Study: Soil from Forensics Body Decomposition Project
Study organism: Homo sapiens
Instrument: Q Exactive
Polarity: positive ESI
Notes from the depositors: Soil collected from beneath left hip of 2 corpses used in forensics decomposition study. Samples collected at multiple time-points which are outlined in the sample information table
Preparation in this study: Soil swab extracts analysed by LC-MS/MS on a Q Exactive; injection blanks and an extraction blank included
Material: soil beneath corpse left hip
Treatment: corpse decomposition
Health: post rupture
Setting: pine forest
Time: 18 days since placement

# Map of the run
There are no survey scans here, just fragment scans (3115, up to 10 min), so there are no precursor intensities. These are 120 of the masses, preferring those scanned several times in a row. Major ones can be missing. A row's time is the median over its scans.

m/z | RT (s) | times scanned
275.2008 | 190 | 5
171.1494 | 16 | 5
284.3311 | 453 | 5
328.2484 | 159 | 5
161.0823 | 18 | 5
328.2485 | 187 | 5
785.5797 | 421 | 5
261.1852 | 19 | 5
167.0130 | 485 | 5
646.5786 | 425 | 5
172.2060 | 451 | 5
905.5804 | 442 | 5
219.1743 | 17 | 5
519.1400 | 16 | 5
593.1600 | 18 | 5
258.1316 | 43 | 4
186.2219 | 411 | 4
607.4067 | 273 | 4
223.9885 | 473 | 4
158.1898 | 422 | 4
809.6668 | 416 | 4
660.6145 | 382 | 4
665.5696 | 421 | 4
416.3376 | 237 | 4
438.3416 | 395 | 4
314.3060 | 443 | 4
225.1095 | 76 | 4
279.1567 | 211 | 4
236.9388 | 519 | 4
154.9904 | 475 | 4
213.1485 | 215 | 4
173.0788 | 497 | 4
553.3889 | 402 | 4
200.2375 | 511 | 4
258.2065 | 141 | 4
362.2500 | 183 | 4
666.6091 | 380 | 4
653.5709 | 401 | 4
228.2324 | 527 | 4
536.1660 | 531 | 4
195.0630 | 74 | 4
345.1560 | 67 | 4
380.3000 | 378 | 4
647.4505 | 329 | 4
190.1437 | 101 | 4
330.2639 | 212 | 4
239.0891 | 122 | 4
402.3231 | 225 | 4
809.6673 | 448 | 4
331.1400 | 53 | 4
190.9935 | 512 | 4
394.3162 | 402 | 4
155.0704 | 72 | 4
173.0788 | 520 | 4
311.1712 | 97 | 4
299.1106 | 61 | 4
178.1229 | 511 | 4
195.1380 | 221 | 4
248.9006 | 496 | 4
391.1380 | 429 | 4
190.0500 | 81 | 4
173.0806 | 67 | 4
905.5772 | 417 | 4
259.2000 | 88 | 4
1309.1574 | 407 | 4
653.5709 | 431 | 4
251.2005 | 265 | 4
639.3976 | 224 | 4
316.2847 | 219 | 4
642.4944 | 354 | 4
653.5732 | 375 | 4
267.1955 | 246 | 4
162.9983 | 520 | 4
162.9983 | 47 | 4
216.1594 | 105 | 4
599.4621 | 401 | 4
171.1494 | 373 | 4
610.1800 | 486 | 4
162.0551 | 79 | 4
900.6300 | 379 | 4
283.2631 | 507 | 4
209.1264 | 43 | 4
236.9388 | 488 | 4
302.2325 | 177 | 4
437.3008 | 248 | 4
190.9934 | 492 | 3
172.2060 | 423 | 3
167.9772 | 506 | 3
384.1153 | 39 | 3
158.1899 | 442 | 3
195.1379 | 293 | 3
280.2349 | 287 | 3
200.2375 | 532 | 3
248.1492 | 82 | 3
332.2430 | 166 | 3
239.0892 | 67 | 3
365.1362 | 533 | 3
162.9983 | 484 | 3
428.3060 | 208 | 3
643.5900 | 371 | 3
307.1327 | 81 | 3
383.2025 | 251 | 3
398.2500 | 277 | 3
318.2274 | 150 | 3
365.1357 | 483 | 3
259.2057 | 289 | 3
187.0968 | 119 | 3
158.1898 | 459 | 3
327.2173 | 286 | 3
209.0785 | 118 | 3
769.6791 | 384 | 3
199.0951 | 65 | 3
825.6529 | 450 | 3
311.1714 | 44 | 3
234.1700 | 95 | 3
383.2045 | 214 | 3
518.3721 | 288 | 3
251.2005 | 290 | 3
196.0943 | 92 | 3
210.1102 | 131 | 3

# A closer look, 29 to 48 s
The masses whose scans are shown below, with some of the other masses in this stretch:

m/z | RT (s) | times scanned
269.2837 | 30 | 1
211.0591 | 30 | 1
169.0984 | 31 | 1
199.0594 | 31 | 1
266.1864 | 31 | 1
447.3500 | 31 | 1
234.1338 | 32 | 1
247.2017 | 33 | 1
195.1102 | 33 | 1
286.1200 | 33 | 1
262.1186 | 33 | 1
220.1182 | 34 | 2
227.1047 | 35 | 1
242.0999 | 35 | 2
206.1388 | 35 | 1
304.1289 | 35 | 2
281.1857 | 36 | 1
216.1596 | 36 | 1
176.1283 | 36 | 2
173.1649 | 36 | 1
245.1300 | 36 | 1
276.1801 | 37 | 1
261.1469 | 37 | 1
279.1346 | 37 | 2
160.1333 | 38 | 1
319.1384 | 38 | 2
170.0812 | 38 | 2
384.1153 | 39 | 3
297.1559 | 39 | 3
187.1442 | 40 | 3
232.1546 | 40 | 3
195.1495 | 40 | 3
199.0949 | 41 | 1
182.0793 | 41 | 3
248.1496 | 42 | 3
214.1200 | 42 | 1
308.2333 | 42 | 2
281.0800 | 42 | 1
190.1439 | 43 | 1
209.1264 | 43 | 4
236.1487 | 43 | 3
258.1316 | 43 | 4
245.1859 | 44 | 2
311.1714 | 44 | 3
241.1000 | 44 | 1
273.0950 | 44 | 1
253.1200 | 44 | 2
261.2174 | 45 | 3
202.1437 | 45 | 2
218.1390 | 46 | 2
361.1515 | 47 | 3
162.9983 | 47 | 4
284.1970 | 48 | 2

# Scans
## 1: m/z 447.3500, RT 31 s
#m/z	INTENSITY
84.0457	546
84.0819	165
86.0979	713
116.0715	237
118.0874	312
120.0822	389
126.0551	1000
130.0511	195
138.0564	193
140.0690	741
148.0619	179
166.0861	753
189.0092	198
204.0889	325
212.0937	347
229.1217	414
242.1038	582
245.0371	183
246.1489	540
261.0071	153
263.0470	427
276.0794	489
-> Small ions: 148.0619 C6H6N5+, 126.0551 C6H8NO2+.

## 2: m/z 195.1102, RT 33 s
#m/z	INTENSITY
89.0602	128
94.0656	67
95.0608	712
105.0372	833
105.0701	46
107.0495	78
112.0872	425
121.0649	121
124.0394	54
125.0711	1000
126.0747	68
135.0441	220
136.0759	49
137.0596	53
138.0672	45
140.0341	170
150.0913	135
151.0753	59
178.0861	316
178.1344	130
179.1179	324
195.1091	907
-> The ion is C8H16N2NaO2+. This ion alone may not settle the call.

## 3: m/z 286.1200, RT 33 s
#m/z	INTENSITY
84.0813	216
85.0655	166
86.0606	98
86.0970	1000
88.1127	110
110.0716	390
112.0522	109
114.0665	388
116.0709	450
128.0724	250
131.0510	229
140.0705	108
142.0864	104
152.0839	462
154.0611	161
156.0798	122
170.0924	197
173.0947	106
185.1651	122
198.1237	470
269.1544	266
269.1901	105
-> Small ions: 170.0924 C7H12N3O2+, 154.0611 C6H8N3O2+, 142.0864 C7H12NO2+, 116.0709 C5H10NO2+, 114.0665 C4H8N3O+, 110.0716 C5H8N3+, 88.1127 C5H14N+, 86.0970 C5H12N+, 86.0606 C4H8NO+, 85.0655 C5H9O+, 84.0813 C5H10N+. Commonly read as 110.0716 (histidine immonium), 86.0970 (leucine or isoleucine immonium), 84.0813 (lysine or pipecolate immonium), though other structures fit.

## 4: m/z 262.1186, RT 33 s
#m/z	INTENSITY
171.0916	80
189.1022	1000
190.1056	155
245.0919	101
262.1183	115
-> C13H16N3O3+; most likely C13H15N3O3 as [M+H]+. No structure assigned. (p = 0.90).
Peak assignments:
- 262.1183: precursor
- 245.0919: C13H13N2O3+ (loss of NH3)
- 189.1022: C11H13N2O+ (loss of C2H3NO2)
- 171.0916: C11H11N2+ (loss of C2H5NO3)

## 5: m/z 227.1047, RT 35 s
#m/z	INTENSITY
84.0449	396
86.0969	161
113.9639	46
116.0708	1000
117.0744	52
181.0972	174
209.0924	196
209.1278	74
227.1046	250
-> Small ions: 116.0708 C5H10NO2+, 86.0969 C5H12N+, 84.0449 C4H6NO+. Commonly read as 86.0969 (leucine or isoleucine immonium), 84.0449 (glutamate or glutamine fragment), though other structures fit.

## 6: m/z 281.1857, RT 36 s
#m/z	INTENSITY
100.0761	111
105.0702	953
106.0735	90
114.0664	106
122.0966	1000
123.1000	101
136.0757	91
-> Best ion formula, uncertain: C15H25N2O3+. (p = 0.53).
Peak assignments:
- 136.0757: C8H10NO+ (loss of C7H15NO2)
- 122.0966: C8H12N+ (loss of C7H13NO3)
- 105.0702: C8H9+ (loss of C7H16N2O3)
- 100.0761: C5H10NO+ (loss of C10H15NO2)

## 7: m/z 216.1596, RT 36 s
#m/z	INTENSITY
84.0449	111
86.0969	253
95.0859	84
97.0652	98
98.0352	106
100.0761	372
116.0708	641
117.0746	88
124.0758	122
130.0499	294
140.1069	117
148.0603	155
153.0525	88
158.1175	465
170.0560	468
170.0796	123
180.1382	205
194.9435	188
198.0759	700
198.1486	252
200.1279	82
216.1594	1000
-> Best ion formula, uncertain: C11H22NO3+. (p = 0.84).
Peak assignments:
- 216.1594: precursor
- 200.1279: C10H18NO3+ (loss of CH4)
- 198.1486: C11H20NO2+ (loss of H2O)
- 180.1382: C11H18NO+ (loss of 2 H2O)
- 158.1175: C8H16NO2+ (loss of C3H6O)
- 140.1069: C8H14NO+ (loss of C3H8O2)
- 130.0499: C5H8NO3+ (loss of C6H14)
- 116.0708: C5H10NO2+ (loss of C6H12O)
- 100.0761: C5H10NO+ (loss of C6H12O2)
- 97.0652: C6H9O+ (loss of C5H13NO2)
- 95.0859: C7H11+ (loss of C4H11NO3)
- 86.0969: C5H12N+ (loss of C6H10O3)
- 84.0449: C4H6NO+ (loss of C7H16O2)

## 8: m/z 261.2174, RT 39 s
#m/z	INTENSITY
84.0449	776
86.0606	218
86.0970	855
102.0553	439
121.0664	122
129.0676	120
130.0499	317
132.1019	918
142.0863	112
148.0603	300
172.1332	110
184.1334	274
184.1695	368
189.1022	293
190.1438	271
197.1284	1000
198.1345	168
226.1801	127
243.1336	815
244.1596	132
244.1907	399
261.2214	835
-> Precursor loses NH3 to 244.1907, H2O + NH3 to 226.1801. Small ions: 132.1019 C6H14NO2+, 102.0553 C4H8NO2+, 86.0970 C5H12N+, 86.0606 C4H8NO+. Commonly read as 86.0970 (leucine or isoleucine immonium), though other structures fit.

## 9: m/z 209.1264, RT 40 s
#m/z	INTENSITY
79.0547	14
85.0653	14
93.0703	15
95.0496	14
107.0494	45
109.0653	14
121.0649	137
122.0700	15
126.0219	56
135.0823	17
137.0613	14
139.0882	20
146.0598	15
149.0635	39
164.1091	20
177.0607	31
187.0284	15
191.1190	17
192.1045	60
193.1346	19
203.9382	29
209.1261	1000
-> The ion is C9H18N2NaO2+. This ion alone may not settle the call.

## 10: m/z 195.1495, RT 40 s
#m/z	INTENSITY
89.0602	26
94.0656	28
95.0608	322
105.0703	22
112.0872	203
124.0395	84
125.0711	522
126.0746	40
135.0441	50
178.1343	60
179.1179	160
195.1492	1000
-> Best ion formula, uncertain: C11H19N2O+. This ion alone may not settle the call. (p = 0.69).
Peak assignments:
- 195.1492: precursor
- 179.1179: C10H15N2O+ (loss of CH4)
- 125.0711: C6H9N2O+ (loss of C5H10)
- 105.0703: C8H9+ (loss of C3H10N2O)
- 95.0608: C5H7N2+ (loss of C6H12O)
- 94.0656: C6H8N+ (loss of C5H11NO)

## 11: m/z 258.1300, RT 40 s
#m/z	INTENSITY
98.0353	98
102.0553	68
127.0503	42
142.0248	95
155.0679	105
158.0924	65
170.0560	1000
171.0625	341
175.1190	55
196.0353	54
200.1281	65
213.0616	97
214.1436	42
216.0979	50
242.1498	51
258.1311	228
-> Small ions: 102.0553 C4H8NO2+.

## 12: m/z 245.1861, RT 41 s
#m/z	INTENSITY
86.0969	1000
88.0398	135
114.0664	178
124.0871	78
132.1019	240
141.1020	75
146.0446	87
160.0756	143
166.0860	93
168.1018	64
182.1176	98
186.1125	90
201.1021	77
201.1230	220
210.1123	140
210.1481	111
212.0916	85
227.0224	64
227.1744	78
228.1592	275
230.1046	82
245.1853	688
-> C12H25N2O3+; most likely C12H24N2O3 as [M+H]+. No structure assigned. (p = 0.75).
Peak assignments:
- 245.1853: precursor
- 228.1592: C12H22NO3+ (loss of NH3)
- 201.1230: C9H17N2O3+ (loss of C3H8)
- 186.1125: C9H16NO3+ (loss of C3H9N)
- 182.1176: C10H16NO2+
- 168.1018: C9H14NO2+
- 141.1020: C7H13N2O+ (loss of C5H12O2)
- 132.1019: C6H14NO2+ (loss of C6H11NO)
- 88.0398: C3H6NO2+ (loss of C9H19NO)
- 86.0969: C5H12N+ (loss of C7H13NO3)
Candidates for C12H24N2O3 [M+H]+, with the chance of each:
- Leucylleucine, CC(C)CC(N)C(=O)NC(CC(C)C)C(=O)O, p=0.11
- H-Leu-Ile-OH, CCC(C)C(NC(=O)C(N)CC(C)C)C(=O)O, p=0.05
- other, p=0.84

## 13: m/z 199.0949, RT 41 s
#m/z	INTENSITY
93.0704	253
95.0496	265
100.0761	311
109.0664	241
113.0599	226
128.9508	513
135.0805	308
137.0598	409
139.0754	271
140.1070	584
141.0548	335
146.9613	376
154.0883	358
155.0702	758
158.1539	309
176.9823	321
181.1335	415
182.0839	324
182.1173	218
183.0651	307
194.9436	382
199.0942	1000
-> Small ions: 141.0548 C7H9O3+, 135.0805 C9H11O+, 113.0599 C6H9O2+.

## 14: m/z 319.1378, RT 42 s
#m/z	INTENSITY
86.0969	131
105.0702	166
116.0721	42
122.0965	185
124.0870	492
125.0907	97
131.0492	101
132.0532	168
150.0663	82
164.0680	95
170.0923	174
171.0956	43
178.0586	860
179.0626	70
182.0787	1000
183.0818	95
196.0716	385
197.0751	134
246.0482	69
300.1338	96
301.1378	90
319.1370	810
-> C13H20N4NaO4+; most likely C13H20N4O4 as [M+Na]+. No structure assigned. This ion alone may not settle the call. (p = 0.87).
Peak assignments:
- 319.1370: precursor
- 246.0482: C9H9N3NaO4+ (loss of C4H11N)
- 196.0716: C8H10N3O3+ (loss of C5H10NNaO)
- 182.0787: C7H13NNaO3+ (loss of C6H7N3O)
- 178.0586: C6H9N3NaO2+ (loss of C7H11NO2)
- 170.0923: C7H12N3O2+ (loss of C6H8NNaO2)
- 164.0680: C7H11NNaO2+ (loss of C6H9N3O2)
- 150.0663: C7H8N3O+ (loss of C6H12NNaO3)
- 132.0532: C5H7N3Na+ (loss of C8H13NO4)
- 131.0492: C9H7O+ (loss of C4H13N4NaO3)
- 124.0870: C6H10N3+ (loss of C7H10NNaO4)
- 122.0965: C8H12N+ (loss of C5H8N3NaO4)
- 105.0702: C8H9+
- 86.0969: C5H12N+

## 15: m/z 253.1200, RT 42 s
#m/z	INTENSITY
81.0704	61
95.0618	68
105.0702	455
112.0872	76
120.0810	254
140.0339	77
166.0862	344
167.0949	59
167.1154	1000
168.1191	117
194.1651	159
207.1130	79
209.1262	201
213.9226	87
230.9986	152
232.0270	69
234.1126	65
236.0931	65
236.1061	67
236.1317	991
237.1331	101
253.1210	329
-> Small ions: 140.0339 C6H6NO3+, 120.0810 C8H10N+, 112.0872 C5H10N3+, 105.0702 C8H9+, 81.0704 C6H9+. Commonly read as 120.0810 (phenylalanine immonium), though other structures fit.

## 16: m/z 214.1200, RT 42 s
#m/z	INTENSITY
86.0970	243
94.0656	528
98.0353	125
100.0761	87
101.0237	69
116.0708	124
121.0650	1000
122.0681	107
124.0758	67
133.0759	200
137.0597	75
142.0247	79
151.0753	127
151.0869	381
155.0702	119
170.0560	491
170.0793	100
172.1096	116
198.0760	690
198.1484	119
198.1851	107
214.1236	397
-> Precursor loses C2H2O to 172.1096. Small ions: 170.0560 C6H8N3O3+, 151.0869 C8H11N2O+, 124.0758 C7H10NO+, 121.0650 C8H9O+, 116.0708 C5H10NO2+, 101.0237 C4H5O3+, 100.0761 C5H10NO+, 98.0353 C3H4N3O+, 94.0656 C6H8N+, 86.0970 C5H12N+. Commonly read as 86.0970 (leucine or isoleucine immonium), though other structures fit.

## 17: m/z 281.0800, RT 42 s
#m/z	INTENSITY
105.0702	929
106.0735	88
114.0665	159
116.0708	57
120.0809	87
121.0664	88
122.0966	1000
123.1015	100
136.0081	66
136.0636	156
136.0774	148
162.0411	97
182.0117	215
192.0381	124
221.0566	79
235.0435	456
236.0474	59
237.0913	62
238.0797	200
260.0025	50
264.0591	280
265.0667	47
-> Small ions: 162.0411 C6H4N5O+, 122.0966 C8H12N+, 120.0809 C8H10N+, 116.0708 C5H10NO2+, 114.0665 C4H8N3O+, 105.0702 C8H9+.

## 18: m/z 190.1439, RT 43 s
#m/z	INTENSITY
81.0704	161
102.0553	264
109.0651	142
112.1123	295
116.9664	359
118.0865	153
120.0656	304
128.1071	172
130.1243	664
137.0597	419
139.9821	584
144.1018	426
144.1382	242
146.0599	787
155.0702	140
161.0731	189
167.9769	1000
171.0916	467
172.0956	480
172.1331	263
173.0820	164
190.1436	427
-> Best ion formula, uncertain: C9H20NO3+. Much of the strong signal is not assigned to this ion.

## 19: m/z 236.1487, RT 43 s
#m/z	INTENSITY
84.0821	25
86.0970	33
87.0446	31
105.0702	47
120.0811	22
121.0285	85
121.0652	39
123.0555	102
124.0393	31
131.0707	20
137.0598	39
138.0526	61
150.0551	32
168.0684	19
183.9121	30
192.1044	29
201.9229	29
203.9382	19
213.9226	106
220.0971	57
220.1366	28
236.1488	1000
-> Small ions: 131.0707 C6H11O3+, 120.0811 C8H10N+, 105.0702 C8H9+, 87.0446 C4H7O2+, 86.0970 C5H12N+. Commonly read as 120.0811 (phenylalanine immonium), 86.0970 (leucine or isoleucine immonium), though other structures fit.

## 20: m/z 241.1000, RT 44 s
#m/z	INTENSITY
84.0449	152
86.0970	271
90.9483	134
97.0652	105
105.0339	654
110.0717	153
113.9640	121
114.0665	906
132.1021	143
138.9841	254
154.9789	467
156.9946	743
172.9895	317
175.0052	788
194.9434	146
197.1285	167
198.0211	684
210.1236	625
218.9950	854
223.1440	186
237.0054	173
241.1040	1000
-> Small ions: 97.0652 C6H9O+, 86.0970 C5H12N+, 84.0449 C4H6NO+. Commonly read as 86.0970 (leucine or isoleucine immonium), 84.0449 (glutamate or glutamine fragment), though other structures fit.

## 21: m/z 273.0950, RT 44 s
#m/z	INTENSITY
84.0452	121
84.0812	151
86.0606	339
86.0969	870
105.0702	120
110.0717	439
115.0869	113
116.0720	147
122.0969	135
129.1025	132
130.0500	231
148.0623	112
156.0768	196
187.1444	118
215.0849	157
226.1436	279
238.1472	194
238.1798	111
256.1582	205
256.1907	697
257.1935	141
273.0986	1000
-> Small ions: 156.0768 C6H10N3O2+, 130.0500 C5H8NO3+, 122.0969 C8H12N+, 115.0869 C5H11N2O+, 110.0717 C5H8N3+, 105.0702 C8H9+, 86.0969 C5H12N+, 86.0606 C4H8NO+, 84.0812 C5H10N+, 84.0452 C4H6NO+. Commonly read as 110.0717 (histidine immonium), 86.0969 (leucine or isoleucine immonium), 84.0812 (lysine or pipecolate immonium), though other structures fit.

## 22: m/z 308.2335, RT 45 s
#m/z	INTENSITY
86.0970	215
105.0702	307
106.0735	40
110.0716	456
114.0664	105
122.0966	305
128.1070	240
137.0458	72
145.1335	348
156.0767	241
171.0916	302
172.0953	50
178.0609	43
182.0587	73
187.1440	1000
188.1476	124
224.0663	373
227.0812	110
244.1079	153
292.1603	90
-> Small ions: 156.0767 C6H10N3O2+, 128.1070 C7H14NO+, 122.0966 C8H12N+, 114.0664 C4H8N3O+, 110.0716 C5H8N3+, 105.0702 C8H9+, 86.0970 C5H12N+. Commonly read as 110.0716 (histidine immonium), 86.0970 (leucine or isoleucine immonium), though other structures fit.

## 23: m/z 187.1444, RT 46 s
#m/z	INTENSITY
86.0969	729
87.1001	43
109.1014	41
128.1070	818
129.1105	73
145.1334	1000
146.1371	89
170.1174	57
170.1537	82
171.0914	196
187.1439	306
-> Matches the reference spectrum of N-(5-acetamidopentyl)acetamide. Formula C9H18N2O2, ion [M+H]+, structure CC(=O)NCCCCCNC(C)=O.
Peak assignments:
- 187.1439: precursor
- 145.1334: C7H17N2O+ (loss of C2H2O)
- 128.1070: C7H14NO+ (*CCCCCNC(C)=O)
- 86.0969: C5H12N+ (loss of C4H7NO2)

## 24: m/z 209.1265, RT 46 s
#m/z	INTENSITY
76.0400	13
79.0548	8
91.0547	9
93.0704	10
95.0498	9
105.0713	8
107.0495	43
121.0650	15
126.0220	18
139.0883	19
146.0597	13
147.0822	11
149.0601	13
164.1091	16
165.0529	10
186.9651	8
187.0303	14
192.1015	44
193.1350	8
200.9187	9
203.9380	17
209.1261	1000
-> Comes out with scan 23, and together they fit one molecule, C9H18N2O2, as [M+H]+ there and [M+Na]+ here. So this ion is probably C9H18N2NaO2+.

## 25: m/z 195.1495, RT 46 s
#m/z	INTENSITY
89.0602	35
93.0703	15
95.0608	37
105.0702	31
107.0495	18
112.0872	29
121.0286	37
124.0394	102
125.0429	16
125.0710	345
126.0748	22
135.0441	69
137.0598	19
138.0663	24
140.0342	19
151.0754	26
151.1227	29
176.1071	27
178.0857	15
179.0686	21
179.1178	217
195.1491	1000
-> Best ion formula, uncertain: C11H19N2O+. This ion alone may not settle the call. (p = 0.50).
Peak assignments:
- 195.1491: precursor
- 179.1178: C10H15N2O+ (loss of CH4)
- 151.1227: C9H15N2+ (loss of C2H4O)
- 125.0710: C6H9N2O+ (loss of C5H10)
- 107.0495: C7H7O+ (loss of C4H12N2)
- 105.0702: C8H9+ (loss of C3H10N2O)
- 95.0608: C5H7N2+ (loss of C6H12O)
- 93.0703: C7H9+ (loss of C4H10N2O)

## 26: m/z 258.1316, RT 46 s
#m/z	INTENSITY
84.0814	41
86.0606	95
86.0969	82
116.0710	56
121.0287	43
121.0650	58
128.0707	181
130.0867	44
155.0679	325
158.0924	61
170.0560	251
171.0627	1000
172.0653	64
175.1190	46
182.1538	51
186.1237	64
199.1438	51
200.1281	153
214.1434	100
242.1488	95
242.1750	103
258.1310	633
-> Best ion formula, uncertain: C10H21NNaO5+. This ion alone may not settle the call. (p = 0.59).
Peak assignments:
- 258.1310: precursor
- 200.1281: C10H18NO3+
- 171.0627: C6H12NaO4+ (loss of C4H9NO)
- 155.0679: C6H12NaO3+ (loss of C4H9NO2)
- 130.0867: C6H12NO2+ (loss of C4H9NaO3)
- 128.0707: C6H10NO2+
- 121.0650: C8H9O+
- 121.0287: C7H5O2+
- 116.0710: C5H10NO2+ (loss of C5H11NaO3)
- 86.0969: C5H12N+ (loss of C5H9NaO5)
- 86.0606: C4H8NO+ (loss of C6H13NaO4)
- 84.0814: C5H10N+ (loss of C5H11NaO5)

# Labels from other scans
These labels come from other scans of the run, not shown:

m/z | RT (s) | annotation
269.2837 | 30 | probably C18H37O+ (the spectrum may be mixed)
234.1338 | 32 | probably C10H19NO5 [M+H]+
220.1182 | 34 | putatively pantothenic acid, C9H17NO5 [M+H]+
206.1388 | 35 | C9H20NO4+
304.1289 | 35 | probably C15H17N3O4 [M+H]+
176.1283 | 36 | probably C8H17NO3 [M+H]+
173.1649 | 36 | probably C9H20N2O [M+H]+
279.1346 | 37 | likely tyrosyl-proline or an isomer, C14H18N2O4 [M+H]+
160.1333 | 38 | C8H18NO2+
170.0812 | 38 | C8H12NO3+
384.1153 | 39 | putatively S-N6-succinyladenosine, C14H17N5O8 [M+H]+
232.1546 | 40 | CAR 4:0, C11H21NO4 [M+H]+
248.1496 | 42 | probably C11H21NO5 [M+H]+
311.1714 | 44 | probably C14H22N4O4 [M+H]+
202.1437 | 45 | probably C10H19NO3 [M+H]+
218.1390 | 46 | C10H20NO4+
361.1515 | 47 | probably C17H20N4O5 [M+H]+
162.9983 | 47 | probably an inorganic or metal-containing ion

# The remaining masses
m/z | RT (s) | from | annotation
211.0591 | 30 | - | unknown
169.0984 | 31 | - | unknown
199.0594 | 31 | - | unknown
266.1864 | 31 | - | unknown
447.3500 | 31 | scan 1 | unknown
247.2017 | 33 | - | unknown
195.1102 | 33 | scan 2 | probably C8H16N2NaO2+
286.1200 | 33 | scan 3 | unknown
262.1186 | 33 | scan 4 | probably C13H15N3O3 [M+H]+
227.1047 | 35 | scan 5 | unknown
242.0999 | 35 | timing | probably [M+Na]+ of the molecule that gives 220.1182 (putatively pantothenic acid)
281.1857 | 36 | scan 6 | tentatively C15H25N2O3+
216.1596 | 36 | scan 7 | tentatively C11H22NO3+
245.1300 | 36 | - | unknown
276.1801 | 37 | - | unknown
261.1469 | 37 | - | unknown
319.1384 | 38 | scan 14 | probably C13H20N4O4 [M+Na]+
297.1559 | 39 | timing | probably [M+H]+ of the molecule that gives 319.1384 (C13H20N4O4)
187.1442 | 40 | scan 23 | putatively N-(5-acetamidopentyl)acetamide, C9H18N2O2 [M+H]+
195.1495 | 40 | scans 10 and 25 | tentatively C11H19N2O+
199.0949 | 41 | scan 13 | unknown
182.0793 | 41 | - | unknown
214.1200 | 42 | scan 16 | unknown
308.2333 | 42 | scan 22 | unknown
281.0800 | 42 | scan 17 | unknown
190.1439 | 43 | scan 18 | tentatively C9H20NO3+ (the spectrum may be mixed)
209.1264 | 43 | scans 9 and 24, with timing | probably [M+Na]+ of the molecule that gives 187.1442 (putatively N-(5-acetamidopentyl)acetamide)
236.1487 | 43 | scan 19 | unknown
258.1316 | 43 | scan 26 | tentatively C10H21NNaO5+
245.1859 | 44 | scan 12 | probably C12H24N2O3 [M+H]+
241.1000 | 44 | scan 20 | unknown
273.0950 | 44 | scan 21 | unknown
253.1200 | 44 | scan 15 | unknown
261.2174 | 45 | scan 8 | unknown
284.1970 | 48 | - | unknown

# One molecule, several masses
- At 34 s, 2 masses probably come from one molecule, putatively pantothenic acid (C9H17NO5): 220.1182 [M+H]+ and 242.0999 [M+Na]+.
- At 38 s, 2 masses probably come from one molecule, C13H20N4O4: 319.1384 [M+Na]+ and 297.1559 [M+H]+.
- At 40 s, 2 masses probably come from one molecule, putatively N-(5-acetamidopentyl)acetamide (C9H18N2O2): 187.1442 [M+H]+ and 209.1264 [M+Na]+.